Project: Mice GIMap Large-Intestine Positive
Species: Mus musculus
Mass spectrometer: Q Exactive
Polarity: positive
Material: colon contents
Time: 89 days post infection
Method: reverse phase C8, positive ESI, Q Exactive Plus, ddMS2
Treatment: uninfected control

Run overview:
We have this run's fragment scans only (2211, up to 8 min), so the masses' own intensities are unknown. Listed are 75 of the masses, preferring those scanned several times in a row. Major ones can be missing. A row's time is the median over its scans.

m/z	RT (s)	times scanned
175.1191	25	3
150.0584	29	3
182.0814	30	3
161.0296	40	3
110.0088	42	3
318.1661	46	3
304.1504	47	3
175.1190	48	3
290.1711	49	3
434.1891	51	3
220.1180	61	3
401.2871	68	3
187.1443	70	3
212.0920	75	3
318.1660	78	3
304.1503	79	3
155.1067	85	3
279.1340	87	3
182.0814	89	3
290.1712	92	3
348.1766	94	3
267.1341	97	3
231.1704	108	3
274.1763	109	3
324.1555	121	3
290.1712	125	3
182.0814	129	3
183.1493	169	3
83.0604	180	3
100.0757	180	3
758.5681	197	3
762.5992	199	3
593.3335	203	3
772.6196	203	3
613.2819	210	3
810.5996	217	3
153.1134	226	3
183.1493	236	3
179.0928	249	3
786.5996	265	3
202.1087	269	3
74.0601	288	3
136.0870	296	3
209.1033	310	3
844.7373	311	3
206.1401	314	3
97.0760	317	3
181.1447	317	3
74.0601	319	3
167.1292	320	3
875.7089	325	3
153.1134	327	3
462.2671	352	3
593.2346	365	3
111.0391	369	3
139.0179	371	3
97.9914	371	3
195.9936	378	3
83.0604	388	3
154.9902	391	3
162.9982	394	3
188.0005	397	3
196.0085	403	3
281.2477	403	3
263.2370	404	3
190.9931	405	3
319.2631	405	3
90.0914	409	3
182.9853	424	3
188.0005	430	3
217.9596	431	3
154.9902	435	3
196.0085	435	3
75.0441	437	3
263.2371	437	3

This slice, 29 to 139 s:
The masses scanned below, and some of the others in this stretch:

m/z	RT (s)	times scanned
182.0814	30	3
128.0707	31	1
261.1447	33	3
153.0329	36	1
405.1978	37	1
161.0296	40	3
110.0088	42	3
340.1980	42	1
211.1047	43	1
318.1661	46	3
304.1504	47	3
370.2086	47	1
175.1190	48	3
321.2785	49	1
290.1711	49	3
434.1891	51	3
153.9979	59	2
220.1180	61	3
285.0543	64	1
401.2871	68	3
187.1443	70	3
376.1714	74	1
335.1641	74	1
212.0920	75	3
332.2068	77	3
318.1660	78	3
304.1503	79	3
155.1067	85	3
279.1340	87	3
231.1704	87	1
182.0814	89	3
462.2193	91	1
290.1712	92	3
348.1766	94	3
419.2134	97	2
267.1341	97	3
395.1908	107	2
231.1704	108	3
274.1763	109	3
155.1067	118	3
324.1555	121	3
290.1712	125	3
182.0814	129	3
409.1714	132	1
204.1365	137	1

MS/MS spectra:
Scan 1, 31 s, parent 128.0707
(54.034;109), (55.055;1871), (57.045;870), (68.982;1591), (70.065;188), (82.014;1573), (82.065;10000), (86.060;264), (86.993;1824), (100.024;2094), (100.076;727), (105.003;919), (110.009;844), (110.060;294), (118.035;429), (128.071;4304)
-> C6H10NO2+; most likely C6H9NO2 as [M+H]+. No structure assigned.
Ranked candidates for C6H9NO2 [M+H]+: 2,3,4,5-tetrahydropyridine-2-carboxylic acid, O=C(O)C1CCCC=N1: 0.15 | something else: 0.85
Peak formulas, by exact mass: 55.055 C4H7+ (C2H3NO2 lost) | 82.065 C5H8N+ (CH2O2 lost) | 100.076 C5H10NO+ (CO lost) | 128.071 C6H10NO2+ (precursor)

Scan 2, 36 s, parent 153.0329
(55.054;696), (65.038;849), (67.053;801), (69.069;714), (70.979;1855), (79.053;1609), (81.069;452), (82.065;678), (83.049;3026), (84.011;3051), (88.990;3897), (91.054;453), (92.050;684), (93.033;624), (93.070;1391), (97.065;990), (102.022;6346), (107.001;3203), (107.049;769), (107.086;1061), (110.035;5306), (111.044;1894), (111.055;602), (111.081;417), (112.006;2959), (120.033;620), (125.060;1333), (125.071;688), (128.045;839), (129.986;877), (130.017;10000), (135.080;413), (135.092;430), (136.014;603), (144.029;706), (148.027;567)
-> Reads as magnesium adduct ion (MgC5H9N2S+).

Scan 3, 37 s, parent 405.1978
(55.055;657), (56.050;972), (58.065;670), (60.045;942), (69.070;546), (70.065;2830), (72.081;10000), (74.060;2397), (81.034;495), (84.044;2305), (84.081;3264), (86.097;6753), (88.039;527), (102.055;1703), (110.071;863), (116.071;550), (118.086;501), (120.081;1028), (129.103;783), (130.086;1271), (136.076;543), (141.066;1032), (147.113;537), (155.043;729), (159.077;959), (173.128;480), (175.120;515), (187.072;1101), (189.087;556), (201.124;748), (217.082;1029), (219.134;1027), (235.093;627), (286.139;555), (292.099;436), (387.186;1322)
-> C16H29N4O8+; most likely C16H28N4O8 as [M+H]+. No structure assigned.
Peak formulas, by exact mass: 55.055 C4H7+ | 56.050 C3H6N+ | 58.065 C3H8N+ | 60.045 C2H6NO+ | 69.070 C5H9+ | 70.065 C4H8N+ | 72.081 C4H10N+ | 74.060 C3H8NO+ | 81.034 C5H5O+ | 84.044 C4H6NO+ | 84.081 C5H10N+ | 86.097 C5H12N+ | 88.039 C3H6NO2+ | 102.055 C4H8NO2+ | 110.071 C5H8N3+ | 116.071 C5H10NO2+ | 118.086 C5H12NO2+ | 120.081 C8H10N+ | 129.103 C6H13N2O+ | 130.086 C6H12NO2+ | 136.076 C8H10NO+ | 141.066 C6H9N2O2+ | 147.113 C6H15N2O2+ | 159.077 C6H11N2O3+ | 173.128 C8H17N2O2+ | 175.120 C6H15N4O2+ | 187.072 C7H11N2O4+ | 189.087 C7H13N2O4+ | 201.124 C9H17N2O3+ | 217.082 C8H13N2O5+ | 219.134 C9H19N2O4+ | 235.093 C8H15N2O6+ | 286.139 C12H20N3O5+

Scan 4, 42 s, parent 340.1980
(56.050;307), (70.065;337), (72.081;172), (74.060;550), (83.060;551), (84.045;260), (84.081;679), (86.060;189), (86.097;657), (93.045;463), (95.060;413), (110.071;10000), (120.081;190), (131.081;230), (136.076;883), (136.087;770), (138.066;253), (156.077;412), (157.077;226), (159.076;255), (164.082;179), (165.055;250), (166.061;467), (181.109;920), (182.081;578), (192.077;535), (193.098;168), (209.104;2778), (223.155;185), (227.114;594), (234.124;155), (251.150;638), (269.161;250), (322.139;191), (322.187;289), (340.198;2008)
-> [M+H]+ of C15H25N5O4; a weak lead is CC(C)CC(N)C(=O)NC(Cc1cnc[nH]1)C(=O)NC(C)C(=O)O or something close to it.
Peak formulas, by exact mass: 74.060 C3H8NO+ | 83.060 C4H7N2+ | 84.081 C5H10N+ | 86.097 C5H12N+ | 93.045 C5H5N2+ | 95.060 C5H7N2+ | 110.071 C5H8N3+ | 136.076 C8H10NO+ | 136.087 C7H10N3+ | 156.077 C6H10N3O2+ | 166.061 C7H8N3O2+ | 181.109 C8H13N4O+ | 182.081 C9H12NO3+ | 192.077 C9H10N3O2+ | 209.104 C9H13N4O2+ | 227.114 C9H15N4O3+ | 251.150 C12H19N4O2+ (C3H7NO2 lost) | 340.198 C15H26N5O4+ (precursor)

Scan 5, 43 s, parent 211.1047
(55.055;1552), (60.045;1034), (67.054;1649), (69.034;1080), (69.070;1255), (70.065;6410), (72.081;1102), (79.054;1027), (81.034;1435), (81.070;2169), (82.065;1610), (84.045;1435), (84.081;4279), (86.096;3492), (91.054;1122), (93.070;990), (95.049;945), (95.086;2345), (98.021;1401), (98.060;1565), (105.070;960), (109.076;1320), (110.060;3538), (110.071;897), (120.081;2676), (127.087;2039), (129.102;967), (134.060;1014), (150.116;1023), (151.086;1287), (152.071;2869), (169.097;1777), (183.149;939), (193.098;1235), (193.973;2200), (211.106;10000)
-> Ion formula probably C8H16N2NaO3+.
Peak formulas, by exact mass: 55.055 C4H7+ | 60.045 C2H6NO+ | 67.054 C5H7+ | 69.034 C4H5O+ | 69.070 C5H9+ | 70.065 C4H8N+ | 72.081 C4H10N+ | 79.054 C6H7+ | 81.034 C5H5O+ | 81.070 C6H9+ | 82.065 C5H8N+ | 84.045 C4H6NO+ | 84.081 C5H10N+ | 86.096 C5H12N+ | 91.054 C7H7+ | 93.070 C7H9+ | 95.049 C6H7O+ | 95.086 C7H11+ | 98.021 C2H5NNaO2+ | 98.060 C5H8NO+ | 105.070 C8H9+ | 109.076 C6H9N2+ | 110.060 C6H8NO+ | 120.081 C8H10N+ | 127.087 C6H11N2O+ (C2H5NaO2 lost) | 129.102 C6H13N2O+ (C2H3NaO2 lost) | 134.060 C8H8NO+ | 151.086 C8H11N2O+ | 152.071 C8H10NO2+ | 169.097 C8H13N2O2+ | 211.106 C8H16N2NaO3+ (precursor)

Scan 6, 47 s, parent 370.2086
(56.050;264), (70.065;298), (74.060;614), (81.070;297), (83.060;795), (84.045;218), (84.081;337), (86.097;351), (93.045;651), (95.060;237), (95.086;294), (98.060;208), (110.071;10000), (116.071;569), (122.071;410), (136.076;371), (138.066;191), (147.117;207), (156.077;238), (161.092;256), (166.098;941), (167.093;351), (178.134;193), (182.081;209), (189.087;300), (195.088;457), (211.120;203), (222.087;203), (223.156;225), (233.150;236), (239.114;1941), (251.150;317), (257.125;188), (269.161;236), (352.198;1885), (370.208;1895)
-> [M+H]+ of C16H27N5O5; a weak lead is CC(C)CC(N)C(=O)NC(C(=O)NC(Cc1cnc[nH]1)C(=O)O)C(C)O or something close to it.
Peak formulas, by exact mass: 74.060 C3H8NO+ | 83.060 C4H7N2+ | 93.045 C5H5N2+ | 110.071 C5H8N3+ | 116.071 C5H10NO2+ | 122.071 C6H8N3+ | 166.098 C8H12N3O+ | 195.088 C8H11N4O2+ | 239.114 C10H15N4O3+ | 352.198 C16H26N5O4+ (H2O lost) | 370.208 C16H28N5O5+ (precursor)

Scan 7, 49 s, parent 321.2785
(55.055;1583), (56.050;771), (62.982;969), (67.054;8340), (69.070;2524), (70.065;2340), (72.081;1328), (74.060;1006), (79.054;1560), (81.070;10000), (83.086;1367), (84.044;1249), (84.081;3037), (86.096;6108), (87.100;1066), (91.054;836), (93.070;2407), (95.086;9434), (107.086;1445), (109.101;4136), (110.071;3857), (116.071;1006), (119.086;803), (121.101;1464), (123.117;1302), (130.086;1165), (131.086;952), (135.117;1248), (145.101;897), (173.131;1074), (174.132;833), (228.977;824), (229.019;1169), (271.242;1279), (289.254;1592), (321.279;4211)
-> Precursor loses CH4O to 289.254. Fragments with one fitting formula: 135.117 C10H15+, 123.117 C9H15+, 121.101 C9H13+, 119.086 C9H11+, 116.071 C5H10NO2+, 110.071 C5H8N3+, 109.101 C8H13+, 107.086 C8H11+, 95.086 C7H11+, 93.070 C7H9+, 91.054 C7H7+, 86.096 C5H12N+, 84.081 C5H10N+, 84.044 C4H6NO+, 83.086 C6H11+, 81.070 C6H9+, 79.054 C6H7+, 74.060 C3H8NO+, 72.081 C4H10N+, 70.065 C4H8N+, 69.070 C5H9+, 67.054 C5H7+, 56.050 C3H6N+, 55.055 C4H7+. Possible markers: 110.071 (histidine immonium), 86.096 (leucine or isoleucine immonium), 84.081 (lysine or pipecolate immonium).

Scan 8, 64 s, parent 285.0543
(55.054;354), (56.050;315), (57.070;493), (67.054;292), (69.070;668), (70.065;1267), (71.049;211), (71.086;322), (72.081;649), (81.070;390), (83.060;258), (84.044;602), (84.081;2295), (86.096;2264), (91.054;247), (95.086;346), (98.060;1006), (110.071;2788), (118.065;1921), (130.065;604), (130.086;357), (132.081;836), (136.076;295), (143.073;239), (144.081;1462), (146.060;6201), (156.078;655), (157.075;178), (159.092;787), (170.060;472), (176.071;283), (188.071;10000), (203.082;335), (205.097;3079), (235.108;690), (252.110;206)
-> Likely 3-(1H-indol-3-yl)-2-(sulfoamino)propanoic acid, O=C(O)C(Cc1c[nH]c2ccccc12)NS(=O)(=O)O (C11H12N2O5S, [M+H]+).
Ranked candidates for C11H12N2O5S [M+H]+: 3-(1H-indol-3-yl)-2-(sulfoamino)propanoic acid, O=C(O)C(Cc1c[nH]c2ccccc12)NS(=O)(=O)O: 0.72 | something else: 0.28
Peak formulas, by exact mass: 57.070 C4H9+ | 69.070 C5H9+ | 70.065 C4H8N+ | 84.044 C4H6NO+ | 84.081 C5H10N+ | 98.060 C5H8NO+ | 118.065 C8H8N+ (piece *c1c[nH]c2ccccc12) | 130.065 C9H8N+ indolylmethyl (quinolinium) | 132.081 C9H10N+ (piece *Cc1c[nH]c2ccccc12) | 144.081 C10H10N+ | 146.060 C9H8NO+ | 159.092 C10H11N2+ tryptophan immonium | 188.071 C11H10NO2+ (piece *C(Cc1c[nH]c2ccccc12)C(=O)O) | 205.097 C11H13N2O2+ (piece *NC(Cc1c[nH]c2ccccc12)C(=O)O)

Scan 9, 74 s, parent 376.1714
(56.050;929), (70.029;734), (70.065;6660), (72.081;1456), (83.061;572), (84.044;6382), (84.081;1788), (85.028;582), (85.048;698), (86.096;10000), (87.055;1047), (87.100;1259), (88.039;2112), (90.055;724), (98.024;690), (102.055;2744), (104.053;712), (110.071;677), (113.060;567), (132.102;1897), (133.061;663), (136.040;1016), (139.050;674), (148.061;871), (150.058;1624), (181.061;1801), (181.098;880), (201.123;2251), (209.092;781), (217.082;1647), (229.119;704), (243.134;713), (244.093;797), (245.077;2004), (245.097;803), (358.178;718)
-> C15H26N3O8+; most likely C15H25N3O8 as [M+H]+. No structure assigned.
Ranked candidates for C15H25N3O8 [M+H]+: Asp-Glu-Ile, CCC(C)C(NC(=O)C(CCC(=O)O)NC(=O)C(N)CC(=O)O)C(=O)O: 0.12 | Asp-Glu-Leu, CC(C)CC(NC(=O)C(CCC(=O)O)NC(=O)C(N)CC(=O)O)C(=O)O: 0.10 | Glu-Asp-Leu, CC(C)CC(NC(=O)C(CC(=O)O)NC(=O)C(N)CCC(=O)O)C(=O)O: 0.03 | something else: 0.75
Peak formulas, by exact mass: 56.050 C3H6N+ | 70.029 C3H4NO+ | 70.065 C4H8N+ | 72.081 C4H10N+ | 83.061 C4H7N2+ | 84.044 C4H6NO+ | 84.081 C5H10N+ | 85.028 C4H5O2+ | 86.096 C5H12N+ | 87.055 C3H7N2O+ | 88.039 C3H6NO2+ | 90.055 C3H8NO2+ | 98.024 C4H4NO2+ | 102.055 C4H8NO2+ | 110.071 C5H8N3+ | 113.060 C6H9O2+ | 132.102 C6H14NO2+ | 133.061 C4H9N2O3+ | 136.040 C7H6NO2+ | 139.050 C6H7N2O2+ | 148.061 C5H10NO4+ | 181.061 C8H9N2O3+ | 181.098 C9H13N2O2+ | 201.123 C9H17N2O3+ | 209.092 C10H13N2O3+ | 217.082 C8H13N2O5+ | 229.119 C10H17N2O4+ | 243.134 C11H19N2O4+ | 244.093 C9H14N3O5+ | 245.077 C9H13N2O6+

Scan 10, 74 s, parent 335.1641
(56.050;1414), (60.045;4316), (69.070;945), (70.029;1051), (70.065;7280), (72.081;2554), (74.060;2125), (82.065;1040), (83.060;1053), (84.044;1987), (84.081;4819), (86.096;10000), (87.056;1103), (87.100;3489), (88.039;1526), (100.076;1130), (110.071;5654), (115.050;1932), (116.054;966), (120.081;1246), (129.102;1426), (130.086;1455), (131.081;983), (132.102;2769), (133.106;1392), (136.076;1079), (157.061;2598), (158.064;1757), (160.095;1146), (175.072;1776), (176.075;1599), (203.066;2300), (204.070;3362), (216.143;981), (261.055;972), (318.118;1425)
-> Ion formula probably C13H24N3O7+. The selected precursor is its M+1 isotope peak.

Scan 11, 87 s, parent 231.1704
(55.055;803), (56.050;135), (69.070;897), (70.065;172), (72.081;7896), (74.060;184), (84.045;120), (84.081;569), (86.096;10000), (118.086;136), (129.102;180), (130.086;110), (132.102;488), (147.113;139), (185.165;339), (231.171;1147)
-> [M+H]+ of C11H22N2O3; a weak lead is ValylIsoleucine, CCC(C)C(NC(=O)C(N)C(C)C)C(=O)O or something close to it. Likely class: Carboxylic acids and derivatives.
Peak formulas, by exact mass: 55.055 C4H7+ | 69.070 C5H9+ | 72.081 C4H10N+ | 84.081 C5H10N+ | 86.096 C5H12N+ | 132.102 C6H14NO2+ (C5H9NO lost) | 231.171 C11H23N2O3+ (precursor)

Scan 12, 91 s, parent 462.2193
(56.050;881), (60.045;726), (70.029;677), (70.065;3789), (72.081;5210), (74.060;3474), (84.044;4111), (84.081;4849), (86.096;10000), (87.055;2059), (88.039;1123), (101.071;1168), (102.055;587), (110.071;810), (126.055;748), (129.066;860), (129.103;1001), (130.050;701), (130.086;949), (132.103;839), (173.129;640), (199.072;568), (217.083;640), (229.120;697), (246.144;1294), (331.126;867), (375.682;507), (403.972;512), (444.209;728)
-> C18H32N5O9+; most likely C18H31N5O9 as [M+H]+. No structure assigned.
Peak formulas, by exact mass: 56.050 C3H6N+ | 60.045 C2H6NO+ | 70.029 C3H4NO+ | 70.065 C4H8N+ | 72.081 C4H10N+ | 74.060 C3H8NO+ | 84.044 C4H6NO+ | 84.081 C5H10N+ | 86.096 C5H12N+ | 87.055 C3H7N2O+ | 88.039 C3H6NO2+ | 101.071 C4H9N2O+ | 102.055 C4H8NO2+ | 110.071 C5H8N3+ | 126.055 C6H8NO2+ | 129.066 C5H9N2O2+ | 129.103 C6H13N2O+ | 130.050 C5H8NO3+ | 130.086 C6H12NO2+ | 132.103 C6H14NO2+ | 173.129 C8H17N2O2+ | 199.072 C8H11N2O4+ | 246.144 C10H20N3O4+ | 331.126 C12H19N4O7+ | 444.209 C18H30N5O8+ (H2O lost)

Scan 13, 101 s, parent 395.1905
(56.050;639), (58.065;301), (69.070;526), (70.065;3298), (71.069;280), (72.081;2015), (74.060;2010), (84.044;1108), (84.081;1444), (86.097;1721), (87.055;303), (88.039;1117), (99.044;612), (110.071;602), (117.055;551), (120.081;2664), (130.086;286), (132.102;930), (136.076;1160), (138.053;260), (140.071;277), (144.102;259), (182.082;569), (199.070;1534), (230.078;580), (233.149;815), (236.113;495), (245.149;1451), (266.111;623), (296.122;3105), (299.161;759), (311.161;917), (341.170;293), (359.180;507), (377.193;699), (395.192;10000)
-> Fragments with one fitting formula: 144.102 C7H14NO2+, 140.071 C7H10NO2+, 136.076 C8H10NO+, 132.102 C6H14NO2+, 130.086 C6H12NO2+, 120.081 C8H10N+, 117.055 C5H9O3+, 110.071 C5H8N3+, 99.044 C5H7O2+, 88.039 C3H6NO2+, 87.055 C3H7N2O+, 86.097 C5H12N+, 84.081 C5H10N+, 84.044 C4H6NO+, 74.060 C3H8NO+, 72.081 C4H10N+, 70.065 C4H8N+, 69.070 C5H9+, 58.065 C3H8N+, 56.050 C3H6N+. Possible markers: 136.076 (tyrosine immonium), 120.081 (phenylalanine immonium), 110.071 (histidine immonium).

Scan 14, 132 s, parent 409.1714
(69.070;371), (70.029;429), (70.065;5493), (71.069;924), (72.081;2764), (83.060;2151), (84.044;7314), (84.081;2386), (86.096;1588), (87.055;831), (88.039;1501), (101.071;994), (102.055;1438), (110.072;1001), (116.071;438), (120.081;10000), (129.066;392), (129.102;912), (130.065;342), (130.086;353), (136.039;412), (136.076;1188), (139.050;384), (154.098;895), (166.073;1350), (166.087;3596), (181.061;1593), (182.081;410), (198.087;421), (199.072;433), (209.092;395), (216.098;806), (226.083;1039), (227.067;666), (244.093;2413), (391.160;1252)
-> [M+H]+ of C18H24N4O7; a weak lead is Gln-Asp-Phe, NC(=O)CCC(N)C(=O)NC(CC(=O)O)C(=O)NC(Cc1ccccc1)C(=O)O or something close to it.
Peak formulas, by exact mass: 70.029 C3H4NO+ | 70.065 C4H8N+ | 72.081 C4H10N+ | 83.060 C4H7N2+ | 84.044 C4H6NO+ | 84.081 C5H10N+ | 86.096 C5H12N+ | 87.055 C3H7N2O+ | 88.039 C3H6NO2+ | 101.071 C4H9N2O+ | 102.055 C4H8NO2+ | 110.072 C5H8N3+ | 116.071 C5H10NO2+ | 120.081 C8H10N+ | 129.102 C6H13N2O+ | 136.039 C7H6NO2+ | 136.076 C8H10NO+ | 154.098 C7H12N3O+ | 166.087 C9H12NO2+ | 181.061 C8H9N2O3+ | 182.081 C9H12NO3+ | 198.087 C8H12N3O3+ | 199.072 C8H11N2O4+ | 216.098 C8H14N3O4+ | 226.083 C9H12N3O4+ | 227.067 C9H11N2O5+ | 244.093 C9H14N3O5+

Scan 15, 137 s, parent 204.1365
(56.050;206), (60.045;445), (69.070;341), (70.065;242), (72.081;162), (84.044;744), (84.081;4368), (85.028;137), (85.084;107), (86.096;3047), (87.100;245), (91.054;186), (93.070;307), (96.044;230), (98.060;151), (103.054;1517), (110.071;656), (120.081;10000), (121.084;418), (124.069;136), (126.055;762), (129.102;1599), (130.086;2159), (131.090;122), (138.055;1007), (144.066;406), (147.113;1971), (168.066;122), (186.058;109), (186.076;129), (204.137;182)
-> Fragments with one fitting formula: 120.081 C8H10N+, 103.054 C8H7+, 86.096 C5H12N+, 84.081 C5H10N+, 84.044 C4H6NO+. Possible markers: 120.081 (phenylalanine immonium), 86.096 (leucine or isoleucine immonium), 84.081 (lysine or pipecolate immonium).

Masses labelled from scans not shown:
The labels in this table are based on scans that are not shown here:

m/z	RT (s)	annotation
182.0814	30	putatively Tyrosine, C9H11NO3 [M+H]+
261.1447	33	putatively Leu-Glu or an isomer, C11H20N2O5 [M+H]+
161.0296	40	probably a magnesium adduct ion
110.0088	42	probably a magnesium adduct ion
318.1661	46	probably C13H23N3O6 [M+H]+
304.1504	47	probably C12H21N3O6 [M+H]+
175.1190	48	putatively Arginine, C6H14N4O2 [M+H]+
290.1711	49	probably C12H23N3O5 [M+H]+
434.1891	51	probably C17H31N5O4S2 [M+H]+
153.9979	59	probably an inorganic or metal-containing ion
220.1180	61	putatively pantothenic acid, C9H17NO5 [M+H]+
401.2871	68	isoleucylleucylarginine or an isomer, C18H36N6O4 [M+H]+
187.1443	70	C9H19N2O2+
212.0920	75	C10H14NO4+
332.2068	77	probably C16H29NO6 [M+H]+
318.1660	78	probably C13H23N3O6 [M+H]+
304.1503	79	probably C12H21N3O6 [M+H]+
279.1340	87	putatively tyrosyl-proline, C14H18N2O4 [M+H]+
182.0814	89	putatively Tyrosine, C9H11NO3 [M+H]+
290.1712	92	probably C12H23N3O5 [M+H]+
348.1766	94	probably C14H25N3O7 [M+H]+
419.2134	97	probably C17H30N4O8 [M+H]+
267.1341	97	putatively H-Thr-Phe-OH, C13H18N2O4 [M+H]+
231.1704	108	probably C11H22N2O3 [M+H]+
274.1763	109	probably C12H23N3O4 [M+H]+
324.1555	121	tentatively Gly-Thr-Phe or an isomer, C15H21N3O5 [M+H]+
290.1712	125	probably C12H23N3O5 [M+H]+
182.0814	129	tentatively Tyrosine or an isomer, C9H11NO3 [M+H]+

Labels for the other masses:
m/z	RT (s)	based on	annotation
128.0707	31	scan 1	probably C6H9NO2 [M+H]+
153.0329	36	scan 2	probably a magnesium adduct ion
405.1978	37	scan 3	probably C16H28N4O8 [M+H]+
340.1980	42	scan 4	tentatively CC(C)CC(N)C(=O)NC(Cc1cnc[nH]1)C(=O)NC(C)C(=O)O or an isomer, C15H25N5O4 [M+H]+
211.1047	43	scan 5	tentatively C8H16N2NaO3+
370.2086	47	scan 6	tentatively CC(C)CC(N)C(=O)NC(C(=O)NC(Cc1cnc[nH]1)C(=O)O)C(C)O or an isomer, C16H27N5O5 [M+H]+
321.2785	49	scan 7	unlabelled
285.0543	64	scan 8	likely 3-(1H-indol-3-yl)-2-(sulfoamino)propanoic acid, C11H12N2O5S [M+H]+
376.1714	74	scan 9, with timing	probably C15H25N3O8 [M+H]+, though it may just be [M+2Na-H]+ of the molecule that gives 332.2068 (C16H29NO6)
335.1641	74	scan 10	perhaps an isotope peak of C13H24N3O7+
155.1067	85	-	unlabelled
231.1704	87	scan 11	tentatively ValylIsoleucine or an isomer, C11H22N2O3 [M+H]+
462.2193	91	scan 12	probably C18H31N5O9 [M+H]+
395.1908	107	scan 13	unlabelled
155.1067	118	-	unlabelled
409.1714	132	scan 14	tentatively Gln-Asp-Phe or an isomer, C18H24N4O7 [M+H]+
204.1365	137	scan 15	unlabelled